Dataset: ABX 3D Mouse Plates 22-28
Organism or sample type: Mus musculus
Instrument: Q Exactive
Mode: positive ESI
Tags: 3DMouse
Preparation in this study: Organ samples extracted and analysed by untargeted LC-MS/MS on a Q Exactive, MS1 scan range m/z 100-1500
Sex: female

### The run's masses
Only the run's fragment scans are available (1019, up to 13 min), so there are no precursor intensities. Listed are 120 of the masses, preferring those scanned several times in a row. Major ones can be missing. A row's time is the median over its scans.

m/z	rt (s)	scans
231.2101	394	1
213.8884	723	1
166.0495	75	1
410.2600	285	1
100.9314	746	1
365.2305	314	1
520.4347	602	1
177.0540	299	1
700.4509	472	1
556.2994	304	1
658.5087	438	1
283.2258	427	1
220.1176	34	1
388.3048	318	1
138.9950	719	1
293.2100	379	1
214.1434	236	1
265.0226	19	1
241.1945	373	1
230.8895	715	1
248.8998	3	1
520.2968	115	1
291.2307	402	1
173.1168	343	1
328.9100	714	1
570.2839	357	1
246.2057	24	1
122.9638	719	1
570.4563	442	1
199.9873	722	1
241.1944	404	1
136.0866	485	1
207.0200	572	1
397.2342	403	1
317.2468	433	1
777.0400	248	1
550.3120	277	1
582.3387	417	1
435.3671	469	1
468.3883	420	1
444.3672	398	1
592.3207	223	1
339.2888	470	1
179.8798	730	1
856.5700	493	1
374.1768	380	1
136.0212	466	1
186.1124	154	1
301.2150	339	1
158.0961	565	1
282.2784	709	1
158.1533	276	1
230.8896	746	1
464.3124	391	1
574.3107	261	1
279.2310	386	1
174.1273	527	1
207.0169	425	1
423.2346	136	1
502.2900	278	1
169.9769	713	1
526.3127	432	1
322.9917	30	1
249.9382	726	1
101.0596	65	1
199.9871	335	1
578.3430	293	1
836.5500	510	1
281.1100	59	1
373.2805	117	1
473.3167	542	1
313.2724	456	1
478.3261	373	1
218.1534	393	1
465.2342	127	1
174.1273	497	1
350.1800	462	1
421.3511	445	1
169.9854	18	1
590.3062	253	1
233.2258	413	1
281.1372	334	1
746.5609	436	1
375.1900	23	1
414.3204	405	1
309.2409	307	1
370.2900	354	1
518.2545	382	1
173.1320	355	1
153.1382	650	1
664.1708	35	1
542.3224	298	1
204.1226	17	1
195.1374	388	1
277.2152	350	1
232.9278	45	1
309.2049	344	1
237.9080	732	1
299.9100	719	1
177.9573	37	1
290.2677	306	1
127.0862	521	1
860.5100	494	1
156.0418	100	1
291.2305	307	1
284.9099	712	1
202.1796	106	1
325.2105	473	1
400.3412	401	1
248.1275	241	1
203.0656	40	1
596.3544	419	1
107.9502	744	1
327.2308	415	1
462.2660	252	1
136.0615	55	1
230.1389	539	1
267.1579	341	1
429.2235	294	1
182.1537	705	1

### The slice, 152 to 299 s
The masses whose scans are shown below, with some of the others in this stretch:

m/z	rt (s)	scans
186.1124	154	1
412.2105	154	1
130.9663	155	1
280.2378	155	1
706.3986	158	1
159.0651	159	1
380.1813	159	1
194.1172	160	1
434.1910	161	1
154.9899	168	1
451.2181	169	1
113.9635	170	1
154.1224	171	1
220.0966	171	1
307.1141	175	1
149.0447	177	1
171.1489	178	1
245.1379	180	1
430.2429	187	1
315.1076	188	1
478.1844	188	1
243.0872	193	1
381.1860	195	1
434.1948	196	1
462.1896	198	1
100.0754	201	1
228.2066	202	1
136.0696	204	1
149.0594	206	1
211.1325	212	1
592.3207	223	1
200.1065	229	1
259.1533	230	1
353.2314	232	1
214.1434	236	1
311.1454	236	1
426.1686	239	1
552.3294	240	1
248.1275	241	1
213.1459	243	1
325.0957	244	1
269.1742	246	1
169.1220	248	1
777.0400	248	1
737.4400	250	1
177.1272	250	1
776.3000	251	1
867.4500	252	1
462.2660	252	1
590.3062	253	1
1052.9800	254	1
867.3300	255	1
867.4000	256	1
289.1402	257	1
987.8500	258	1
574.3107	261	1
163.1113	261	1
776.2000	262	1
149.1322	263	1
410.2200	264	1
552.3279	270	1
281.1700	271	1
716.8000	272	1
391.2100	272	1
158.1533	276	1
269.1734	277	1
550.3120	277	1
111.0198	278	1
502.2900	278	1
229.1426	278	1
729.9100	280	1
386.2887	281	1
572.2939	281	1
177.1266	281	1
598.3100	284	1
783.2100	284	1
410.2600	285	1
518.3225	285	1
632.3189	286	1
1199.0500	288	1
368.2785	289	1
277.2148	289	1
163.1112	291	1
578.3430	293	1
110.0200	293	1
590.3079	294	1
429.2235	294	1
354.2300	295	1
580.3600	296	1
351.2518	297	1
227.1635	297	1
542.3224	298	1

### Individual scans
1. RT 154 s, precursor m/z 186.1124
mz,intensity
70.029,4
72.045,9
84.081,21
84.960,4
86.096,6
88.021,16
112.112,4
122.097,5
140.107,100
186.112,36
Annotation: Ion C9H16NO3+, likely [M+H]+ of C9H15NO3; structure open. Confidence 0.88. Likely class: Carboxylic acids and derivatives.
Peaks:
- 70.029 = C3H4NO+
- 72.045 = C3H6NO+
- 84.081 = C5H10N+
- 86.096 = C5H12N+
- 112.112 = C7H14N+ (C2H2O3 lost)
- 122.097 = C8H12N+ (CH2O2 + H2O lost)
- 140.107 = C8H14NO+ (CH2O2 lost)
- 186.112 = C9H16NO3+ precursor

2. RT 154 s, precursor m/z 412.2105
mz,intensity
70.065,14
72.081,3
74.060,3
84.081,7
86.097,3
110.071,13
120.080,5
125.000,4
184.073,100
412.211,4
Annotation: Ion C17H35NO8P+, likely [M+H]+ of C17H34NO8P; structure open. Confidence 0.72.
Peaks:
- 70.065 = C4H8N+
- 84.081 = C5H10N+
- 120.080 = C8H10N+
- 184.073 = C5H15NO4P+
- 412.211 = C17H35NO8P+ precursor

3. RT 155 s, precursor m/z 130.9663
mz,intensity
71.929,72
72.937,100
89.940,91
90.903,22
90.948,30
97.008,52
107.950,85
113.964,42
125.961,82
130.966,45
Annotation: Reads as iron adduct ion (FeC2H5NO2+). Confidence 0.97.

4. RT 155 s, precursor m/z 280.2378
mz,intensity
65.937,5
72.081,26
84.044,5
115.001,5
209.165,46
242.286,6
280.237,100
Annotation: Ion C16H30N3O+, likely [M+H]+ of C16H29N3O; structure open. Confidence 0.71.
Peaks:
- 72.081 = C4H10N+
- 84.044 = C4H6NO+
- 209.165 = C12H21N2O+ (C4H9N lost)
- 280.237 = C16H30N3O+ precursor

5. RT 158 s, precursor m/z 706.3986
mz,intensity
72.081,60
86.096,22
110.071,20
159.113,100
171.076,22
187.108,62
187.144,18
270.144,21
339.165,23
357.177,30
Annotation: Ion C30H56N7O12+, likely [M+H]+ of C30H55N7O12; structure open. Confidence 0.73.
Peaks:
- 72.081 = C4H10N+
- 86.096 = C5H12N+
- 110.071 = C5H8N3+
- 159.113 = C7H15N2O2+
- 171.076 = C7H11N2O3+
- 187.108 = C8H15N2O3+
- 187.144 = C9H19N2O2+
- 270.144 = C12H20N3O4+
- 357.177 = C15H25N4O6+
Structure candidates for C30H55N7O12 [M+H]+, most likely first:
- CC(C)CC(NC(=O)C(NC(=O)C(CO)NC(=O)C(NC(=O)C(NC(=O)C(N)CO)C(C)C)C(C)O)C(C)C)C(=O)NC(C(=O)O)C(C)O (in silico) (0.17)
- none of these (0.83)

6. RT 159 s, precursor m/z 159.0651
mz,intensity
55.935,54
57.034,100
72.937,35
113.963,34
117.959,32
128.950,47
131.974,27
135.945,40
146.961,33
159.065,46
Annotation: Tentative composition C7H11O4+. Some main peaks are unassigned, so the spectrum may be mixed.

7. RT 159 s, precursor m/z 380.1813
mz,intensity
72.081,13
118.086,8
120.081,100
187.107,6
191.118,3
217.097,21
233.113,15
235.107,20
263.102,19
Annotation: Likely Phe-Asp-Val, CC(C)C(NC(=O)C(CC(=O)O)NC(=O)C(N)Cc1ccccc1)C(=O)O or a close isomer (C18H25N3O6, [M+H]+). Confidence 0.72. Likely class: Carboxylic acids and derivatives.
Peaks:
- 72.081 = C4H10N+
- 118.086 = C5H12NO2+
- 120.081 = C8H10N+
- 187.107 = C8H15N2O3+
- 217.097 = C12H13N2O2+
- 233.113 = C9H17N2O5+
- 235.107 = C12H15N2O3+
- 263.102 = C13H15N2O4+

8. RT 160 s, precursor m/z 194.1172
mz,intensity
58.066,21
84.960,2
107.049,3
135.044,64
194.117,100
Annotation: [M]+ of C11H16NO2; best candidate, uncertain: (4-carboxyphenyl)methyl-trimethylazanium, C[N+](C)(C)Cc1ccc(C(=O)O)cc1. Confidence 0.58.
Peaks:
- 58.066 = C3H8N+
- 107.049 = C7H7O+ (C4H9NO lost)
- 135.044 = C8H7O2+ (C3H9N lost)
- 194.117 = C11H16NO2+ precursor
Structure candidates for C11H16NO2 [M]+, most likely first:
- (4-carboxyphenyl)methyl-trimethylazanium, C[N+](C)(C)Cc1ccc(C(=O)O)cc1 (0.58)
- (3-carboxyphenyl)methyl-trimethylazanium, C[N+](C)(C)Cc1cccc(C(=O)O)c1 (0.06)
- none of these (0.36)

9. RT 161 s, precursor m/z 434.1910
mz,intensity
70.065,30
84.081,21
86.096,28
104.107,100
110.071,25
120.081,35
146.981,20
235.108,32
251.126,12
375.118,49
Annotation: Tentatively the lipid LPC 9:1;O (C17H34NO8P, [M+Na]+). Confidence 0.90.
Peaks:
- 70.065 = C4H8N+
- 84.081 = C5H10N+
- 86.096 = C5H12N+
- 104.107 = C5H14NO+
- 120.081 = C8H10N+
- 146.981 = C2H5NaO4P+
- 251.126 = C12H20NaO4+
- 375.118 = C14H25NaO8P+ (C3H9N lost)

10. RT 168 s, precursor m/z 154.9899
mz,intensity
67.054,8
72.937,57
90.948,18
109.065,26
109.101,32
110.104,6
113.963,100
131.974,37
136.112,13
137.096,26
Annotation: Likely inorganic or metal-containing ion. Confidence 0.80.

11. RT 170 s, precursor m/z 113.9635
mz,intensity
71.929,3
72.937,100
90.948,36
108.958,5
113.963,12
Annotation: Reads as iron adduct ion (FeC2H4NO+). Confidence 0.97.

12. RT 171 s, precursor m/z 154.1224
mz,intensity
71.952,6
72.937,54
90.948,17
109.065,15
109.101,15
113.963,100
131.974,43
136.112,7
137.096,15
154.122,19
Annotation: Composition C9H16NO+; not identified further. Some main peaks are unassigned, so the spectrum may be mixed.

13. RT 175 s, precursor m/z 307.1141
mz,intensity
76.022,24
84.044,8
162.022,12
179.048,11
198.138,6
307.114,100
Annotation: Small ions: 84.044 C4H6NO+. Tentative formulas, best first: C12H23N2O3S2+, score 0.14.

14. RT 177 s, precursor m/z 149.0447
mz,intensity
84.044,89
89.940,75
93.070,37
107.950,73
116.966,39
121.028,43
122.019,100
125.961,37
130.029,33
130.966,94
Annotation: Small ions: 84.044 C4H6NO+.

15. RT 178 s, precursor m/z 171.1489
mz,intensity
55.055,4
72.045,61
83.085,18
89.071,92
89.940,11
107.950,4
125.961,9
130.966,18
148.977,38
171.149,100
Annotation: Ion C9H19N2O+, likely [M+H]+ of C9H18N2O; structure open. Confidence 0.88.
Peaks:
- 55.055 = C4H7+
- 72.045 = C3H6NO+ (C6H13N lost)
- 83.085 = C6H11+ (C3H8N2O lost)
- 89.071 = C3H9N2O+ (C6H10 lost)
- 171.149 = C9H19N2O+ precursor
Structure candidates for C9H18N2O [M+H]+, most likely first:
- 3-Cyclohexyl-1,1-dimethylurea, CN(C)C(=O)NC1CCCCC1 (0.49)
- none of these (0.51)

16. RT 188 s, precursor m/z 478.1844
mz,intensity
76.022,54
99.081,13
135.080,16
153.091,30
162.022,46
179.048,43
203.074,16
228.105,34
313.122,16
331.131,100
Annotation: Ion C19H32N3O9S+, likely [M+H]+ of C19H31N3O9S; structure open. Confidence 0.95. Likely class: Carboxylic acids and derivatives.
Peaks:
- 76.022 = C2H6NS+
- 99.081 = C6H11O+
- 135.080 = C9H11O+
- 153.091 = C9H13O2+
- 162.022 = C5H8NO3S+
- 203.074 = C9H15O3S+
- 228.105 = C11H18NO2S+
- 313.122 = C14H21N2O4S+
- 331.131 = C14H23N2O5S+
Structure candidates for C19H31N3O9S [M+H]+, most likely first:
- CCCCCC(=O)C(CC(=O)O)SCC(NC(=O)CCC(N)C(=O)O)C(=O)NCC(=O)O (in silico) (0.05)
- NC(CCC(=O)NC(CSC1CC(=O)OC1CCCCCO)C(=O)NCC(=O)O)C(=O)O (in silico) (0.04)
- CCCCCC(=O)CC(SCC(NC(=O)CCC(N)C(=O)O)C(=O)NCC(=O)O)C(=O)O (in silico) (0.03)
- none of these (0.88)

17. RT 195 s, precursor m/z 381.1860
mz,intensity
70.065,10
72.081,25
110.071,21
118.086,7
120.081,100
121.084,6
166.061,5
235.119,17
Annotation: Small ions: 120.081 C8H10N+, 118.086 C5H12NO2+, 110.071 C5H8N3+, 72.081 C4H10N+, 70.065 C4H8N+.

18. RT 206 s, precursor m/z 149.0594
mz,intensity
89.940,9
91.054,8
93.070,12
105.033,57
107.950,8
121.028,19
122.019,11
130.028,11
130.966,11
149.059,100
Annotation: Ion C9H9O2+, likely [M+H]+ of C9H8O2; structure open. Confidence 0.86.
Peaks:
- 91.054 = C7H7+ (C2H2O2 lost)
- 93.070 = C7H9+ (C2O2 lost)
- 105.033 = C7H5O+ (C2H4O lost)
- 121.028 = C7H5O2+ (C2H4 lost)
- 149.059 = C9H9O2+ precursor
Structure candidates for C9H8O2 [M+H]+, most likely first:
- Sistopyrone, C=C=CCc1ccoc(=O)c1 (0.18)
- O=CCC1C=Cc2cocc21 (in silico) (0.03)
- none of these (0.79)

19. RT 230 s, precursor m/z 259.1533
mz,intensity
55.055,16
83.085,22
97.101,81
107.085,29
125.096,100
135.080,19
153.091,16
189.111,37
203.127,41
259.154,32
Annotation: Ion C13H23O5+, likely [M+H]+ of C13H22O5; structure open. Confidence 0.87. Likely class: Fatty Acyls.
Peaks:
- 55.055 = C4H7+
- 83.085 = C6H11+
- 97.101 = C7H13+
- 107.085 = C8H11+
- 125.096 = C8H13O+
- 135.080 = C9H11O+
- 153.091 = C9H13O2+
- 189.111 = C9H17O4+ (C4H6O lost)
- 203.127 = C10H19O4+ (C3H4O lost)
- 259.154 = C13H23O5+ precursor
Structure candidates for C13H22O5 [M+H]+, most likely first:
- COC(=O)CCCCCCCC(=O)OCC1CO1 (in silico) (0.05)
- 9-[(3-methyloxiran-2-yl)methoxy]-9-oxononanoic acid, CC1OC1COC(=O)CCCCCCCC(=O)O (0.04)
- 10-(oxiran-2-ylmethoxy)-10-oxodecanoic acid, O=C(O)CCCCCCCCC(=O)OCC1CO1 (0.03)
- none of these (0.88)

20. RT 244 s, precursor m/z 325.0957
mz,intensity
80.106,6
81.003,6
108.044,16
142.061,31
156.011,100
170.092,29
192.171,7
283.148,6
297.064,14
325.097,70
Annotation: Ion C13H17N4O4S+, likely [M+H]+ of C13H16N4O4S; structure open. Confidence 0.97. Likely class: Benzene and substituted derivatives.
Peaks:
- 108.044 = C6H6NO+
- 142.061 = C5H8N3O2+
- 156.011 = C6H6NO2S+
- 170.092 = C7H12N3O2+
- 297.064 = C11H13N4O4S+ (C2H4 lost)
- 325.097 = C13H17N4O4S+ precursor
Structure candidates for C13H16N4O4S [M+H]+, most likely first:
- CCOc1nc(NS(=O)(=O)c2ccc(N)cc2)cc(OC)n1 (in silico) (0.09)
- CCOc1cc(NS(=O)(=O)c2ccc(N)cc2)nc(OC)n1 (in silico) (0.05)
- CCOc1cc(OC)nc(NS(=O)(=O)c2ccc(N)cc2)n1 (in silico) (0.03)
- none of these (0.83)

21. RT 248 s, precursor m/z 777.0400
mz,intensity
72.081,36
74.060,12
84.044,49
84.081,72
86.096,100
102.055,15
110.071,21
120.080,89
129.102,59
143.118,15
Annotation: Small ions: 143.118 C7H15N2O+, 129.102 C6H13N2O+, 120.080 C8H10N+, 110.071 C5H8N3+, 102.055 C4H8NO2+, 86.096 C5H12N+, 84.081 C5H10N+, 84.044 C4H6NO+, 74.060 C3H8NO+, 72.081 C4H10N+.

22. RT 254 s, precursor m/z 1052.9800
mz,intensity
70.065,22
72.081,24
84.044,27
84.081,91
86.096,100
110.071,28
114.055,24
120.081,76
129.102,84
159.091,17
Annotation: Small ions: 159.091 C10H11N2+, 129.102 C6H13N2O+, 120.081 C8H10N+, 114.055 C5H8NO2+, 110.071 C5H8N3+, 86.096 C5H12N+, 84.081 C5H10N+, 84.044 C4H6NO+, 72.081 C4H10N+, 70.065 C4H8N+.

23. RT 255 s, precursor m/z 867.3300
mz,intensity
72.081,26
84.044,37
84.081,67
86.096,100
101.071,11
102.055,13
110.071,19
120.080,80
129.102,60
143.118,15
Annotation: Small ions: 143.118 C7H15N2O+, 129.102 C6H13N2O+, 120.080 C8H10N+, 110.071 C5H8N3+, 102.055 C4H8NO2+, 101.071 C4H9N2O+, 86.096 C5H12N+, 84.081 C5H10N+, 84.044 C4H6NO+, 72.081 C4H10N+.

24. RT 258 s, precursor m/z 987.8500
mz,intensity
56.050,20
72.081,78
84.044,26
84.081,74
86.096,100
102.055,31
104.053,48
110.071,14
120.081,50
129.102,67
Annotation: Small ions: 129.102 C6H13N2O+, 120.081 C8H10N+, 110.071 C5H8N3+, 102.055 C4H8NO2+, 86.096 C5H12N+, 84.081 C5H10N+, 84.044 C4H6NO+, 72.081 C4H10N+, 56.050 C3H6N+.

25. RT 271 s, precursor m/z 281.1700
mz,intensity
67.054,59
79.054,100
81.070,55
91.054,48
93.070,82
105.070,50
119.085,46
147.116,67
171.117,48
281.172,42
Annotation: Small ions: 91.054 C7H7+, 81.070 C6H9+, 79.054 C6H7+, 67.054 C5H7+. Tentative formulas, best first: C11H25N2O6+, score 0.12.

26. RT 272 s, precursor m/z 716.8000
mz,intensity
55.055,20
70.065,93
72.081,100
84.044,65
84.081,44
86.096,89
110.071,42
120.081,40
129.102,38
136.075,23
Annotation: Small ions: 120.081 C8H10N+, 86.096 C5H12N+, 84.081 C5H10N+, 72.081 C4H10N+, 70.065 C4H8N+, 55.055 C4H7+. Tentative formulas, best first: C50H102N+, score 0.61.

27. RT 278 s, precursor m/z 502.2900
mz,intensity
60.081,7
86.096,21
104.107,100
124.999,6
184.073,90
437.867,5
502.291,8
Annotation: lysophosphatidylcholine; LPC 17:4; C25H44NO7P; [M+H]+.
Peaks:
- 60.081 = C3H10N+
- 86.096 = C5H12N+
- 104.107 = C5H14NO+
- 124.999 = C2H6O4P+
- 184.073 = C5H15NO4P+
- 502.291 = C25H45NO7P+ precursor

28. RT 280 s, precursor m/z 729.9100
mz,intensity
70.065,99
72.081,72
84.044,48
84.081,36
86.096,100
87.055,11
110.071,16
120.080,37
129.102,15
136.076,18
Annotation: Small ions: 136.076 C8H10NO+, 129.102 C6H13N2O+, 120.080 C8H10N+, 110.071 C5H8N3+, 87.055 C3H7N2O+, 86.096 C5H12N+, 84.081 C5H10N+, 84.044 C4H6NO+, 72.081 C4H10N+, 70.065 C4H8N+.

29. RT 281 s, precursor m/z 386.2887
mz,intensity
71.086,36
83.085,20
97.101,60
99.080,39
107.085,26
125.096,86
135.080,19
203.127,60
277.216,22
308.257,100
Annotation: The ion is best explained as C21H40NO5+.
Peaks:
- 71.086 = C5H11+
- 83.085 = C6H11+
- 97.101 = C7H13+
- 99.080 = C6H11O+
- 107.085 = C8H11+
- 125.096 = C8H13O+
- 135.080 = C9H11O+
- 203.127 = C10H19O4+
- 277.216 = C18H29O2+
- 308.257 = C19H34NO2+ (C2H6O3 lost)

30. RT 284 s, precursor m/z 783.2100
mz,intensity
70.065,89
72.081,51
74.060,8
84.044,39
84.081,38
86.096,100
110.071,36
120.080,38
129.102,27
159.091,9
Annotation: Small ions: 159.091 C10H11N2+, 129.102 C6H13N2O+, 120.080 C8H10N+, 110.071 C5H8N3+, 86.096 C5H12N+, 84.081 C5H10N+, 84.044 C4H6NO+, 74.060 C3H8NO+, 72.081 C4H10N+, 70.065 C4H8N+.

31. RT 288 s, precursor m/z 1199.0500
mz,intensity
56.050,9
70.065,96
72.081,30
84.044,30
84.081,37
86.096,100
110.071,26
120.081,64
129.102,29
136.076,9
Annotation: Small ions: 136.076 C8H10NO+, 129.102 C6H13N2O+, 120.081 C8H10N+, 110.071 C5H8N3+, 86.096 C5H12N+, 84.081 C5H10N+, 84.044 C4H6NO+, 72.081 C4H10N+, 70.065 C4H8N+, 56.050 C3H6N+.

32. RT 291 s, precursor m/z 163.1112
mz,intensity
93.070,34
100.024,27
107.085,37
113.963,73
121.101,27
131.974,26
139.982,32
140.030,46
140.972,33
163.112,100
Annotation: Tentative composition C11H15O+.

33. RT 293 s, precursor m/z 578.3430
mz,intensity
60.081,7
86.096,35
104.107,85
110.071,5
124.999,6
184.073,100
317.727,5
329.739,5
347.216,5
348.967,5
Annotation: Probably PC 20:2;O, C28H52NO9P, as [M+H]+. Confidence 0.83.
Peaks:
- 60.081 = C3H10N+
- 86.096 = C5H12N+
- 104.107 = C5H14NO+
- 124.999 = C2H6O4P+
- 184.073 = C5H15NO4P+

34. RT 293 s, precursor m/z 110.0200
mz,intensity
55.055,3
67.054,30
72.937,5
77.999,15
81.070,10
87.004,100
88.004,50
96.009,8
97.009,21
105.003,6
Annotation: Likely inorganic or metal-containing ion. Confidence 0.91.

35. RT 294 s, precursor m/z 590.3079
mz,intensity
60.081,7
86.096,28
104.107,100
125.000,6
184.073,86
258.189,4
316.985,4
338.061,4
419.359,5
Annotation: Tentative composition C28H49NO10P+. Confidence 0.75.
Peaks:
- 60.081 = C3H10N+
- 86.096 = C5H12N+
- 104.107 = C5H14NO+
- 125.000 = C2H6O4P+
- 184.073 = C5H15NO4P+

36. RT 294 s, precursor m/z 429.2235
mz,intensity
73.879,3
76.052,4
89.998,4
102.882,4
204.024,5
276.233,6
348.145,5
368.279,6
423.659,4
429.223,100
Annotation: Tentative composition C23H34NaO6+. This scan alone may not settle the call.

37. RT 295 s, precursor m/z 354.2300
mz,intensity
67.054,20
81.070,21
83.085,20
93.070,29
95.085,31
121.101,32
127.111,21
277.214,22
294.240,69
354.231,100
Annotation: Small ions: 121.101 C9H13+, 95.085 C7H11+, 93.070 C7H9+, 83.085 C6H11+, 81.070 C6H9+, 67.054 C5H7+.

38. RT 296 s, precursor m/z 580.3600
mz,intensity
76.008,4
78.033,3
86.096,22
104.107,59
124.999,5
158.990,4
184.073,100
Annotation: Ion C28H55NO9P+, likely [M+H]+ of C28H54NO9P; structure open. Confidence 0.90. Likely class: Glycerophospholipids.
Peaks:
- 86.096 = C5H12N+
- 104.107 = C5H14NO+
- 124.999 = C2H6O4P+
- 184.073 = C5H15NO4P+

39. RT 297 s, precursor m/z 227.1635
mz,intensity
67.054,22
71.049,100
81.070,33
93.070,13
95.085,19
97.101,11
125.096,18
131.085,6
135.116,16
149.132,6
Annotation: Ion C13H23O3+, likely [M+H]+ of C13H22O3; structure open. Confidence 0.74.
Peaks:
- 67.054 = C5H7+
- 71.049 = C4H7O+
- 81.070 = C6H9+
- 93.070 = C7H9+
- 95.085 = C7H11+
- 97.101 = C7H13+
- 125.096 = C8H13O+
- 131.085 = C10H11+
- 135.116 = C10H15+ (C3H8O3 lost)
- 149.132 = C11H17+ (C2H6O3 lost)

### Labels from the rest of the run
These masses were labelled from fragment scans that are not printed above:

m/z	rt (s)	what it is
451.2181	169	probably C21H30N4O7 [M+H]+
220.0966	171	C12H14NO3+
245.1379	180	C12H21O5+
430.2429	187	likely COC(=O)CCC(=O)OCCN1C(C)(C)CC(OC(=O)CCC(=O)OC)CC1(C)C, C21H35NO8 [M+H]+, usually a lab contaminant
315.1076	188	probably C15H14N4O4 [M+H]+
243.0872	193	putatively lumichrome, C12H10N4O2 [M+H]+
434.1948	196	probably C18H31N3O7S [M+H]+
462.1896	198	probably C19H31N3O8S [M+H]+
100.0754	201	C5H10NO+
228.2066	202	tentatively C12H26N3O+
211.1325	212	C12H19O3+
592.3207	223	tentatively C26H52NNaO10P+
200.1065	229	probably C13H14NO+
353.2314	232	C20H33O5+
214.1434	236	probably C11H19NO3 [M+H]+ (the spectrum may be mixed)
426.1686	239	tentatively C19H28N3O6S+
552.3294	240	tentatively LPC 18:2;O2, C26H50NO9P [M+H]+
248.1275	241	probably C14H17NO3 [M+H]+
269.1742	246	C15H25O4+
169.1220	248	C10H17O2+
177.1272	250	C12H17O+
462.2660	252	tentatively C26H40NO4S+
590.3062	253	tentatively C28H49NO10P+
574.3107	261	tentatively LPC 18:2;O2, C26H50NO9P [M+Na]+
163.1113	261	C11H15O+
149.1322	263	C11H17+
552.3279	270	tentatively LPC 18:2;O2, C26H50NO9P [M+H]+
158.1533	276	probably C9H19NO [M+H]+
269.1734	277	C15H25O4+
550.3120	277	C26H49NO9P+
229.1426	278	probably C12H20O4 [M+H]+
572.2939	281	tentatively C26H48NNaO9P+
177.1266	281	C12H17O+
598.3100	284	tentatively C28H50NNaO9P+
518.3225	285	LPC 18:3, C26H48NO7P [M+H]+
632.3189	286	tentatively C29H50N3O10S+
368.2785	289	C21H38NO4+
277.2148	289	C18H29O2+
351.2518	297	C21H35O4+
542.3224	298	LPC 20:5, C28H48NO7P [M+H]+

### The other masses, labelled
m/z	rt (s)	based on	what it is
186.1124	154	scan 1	probably C9H15NO3 [M+H]+
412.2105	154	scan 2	probably C17H34NO8P [M+H]+
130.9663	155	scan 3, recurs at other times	probably an iron adduct ion (perhaps background, or a peak's tail)
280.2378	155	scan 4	probably C16H29N3O [M+H]+
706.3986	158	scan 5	probably C30H55N7O12 [M+H]+
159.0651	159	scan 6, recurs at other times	tentatively C7H11O4+ (the spectrum may be mixed) (perhaps background, or a peak's tail)
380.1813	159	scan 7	likely Phe-Asp-Val or an isomer, C18H25N3O6 [M+H]+
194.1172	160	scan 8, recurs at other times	tentatively (4-carboxyphenyl)methyl-trimethylazanium, C11H16NO2 [M]+, usually a lab contaminant (perhaps background, or a peak's tail)
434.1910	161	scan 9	tentatively LPC 9:1;O, C17H34NO8P [M+Na]+
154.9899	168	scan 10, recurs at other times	probably an inorganic or metal-containing ion (perhaps background, or a peak's tail)
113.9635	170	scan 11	probably an iron adduct ion
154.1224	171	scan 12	probably C9H16NO+ (the spectrum may be mixed)
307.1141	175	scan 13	no label
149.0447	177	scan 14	no label
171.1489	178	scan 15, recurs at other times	probably C9H18N2O [M+H]+ (perhaps background, or a peak's tail)
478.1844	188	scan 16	probably C19H31N3O9S [M+H]+
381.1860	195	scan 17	no label
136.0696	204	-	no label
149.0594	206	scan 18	probably C9H8O2 [M+H]+
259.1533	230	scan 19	probably C13H22O5 [M+H]+
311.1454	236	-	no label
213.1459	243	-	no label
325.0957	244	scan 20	probably C13H16N4O4S [M+H]+
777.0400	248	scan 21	no label
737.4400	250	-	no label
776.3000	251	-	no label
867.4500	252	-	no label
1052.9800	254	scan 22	no label
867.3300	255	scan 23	no label
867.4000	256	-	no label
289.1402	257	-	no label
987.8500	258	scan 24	no label
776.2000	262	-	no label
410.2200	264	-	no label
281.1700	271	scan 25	no label
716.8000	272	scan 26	no label
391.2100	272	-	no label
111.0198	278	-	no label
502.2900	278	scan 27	LPC 17:4, C25H44NO7P [M+H]+
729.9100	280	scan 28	no label
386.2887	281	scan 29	C21H40NO5+
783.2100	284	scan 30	no label
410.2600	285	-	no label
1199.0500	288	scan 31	no label
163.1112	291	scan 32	tentatively C11H15O+
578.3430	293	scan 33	likely PC 20:2;O, C28H52NO9P [M+H]+
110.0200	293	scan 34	probably an inorganic or metal-containing ion
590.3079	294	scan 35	tentatively C28H49NO10P+
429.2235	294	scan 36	tentatively C23H34NaO6+
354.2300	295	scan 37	no label
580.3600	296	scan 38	probably C28H54NO9P [M+H]+
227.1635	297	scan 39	probably C13H22O3 [M+H]+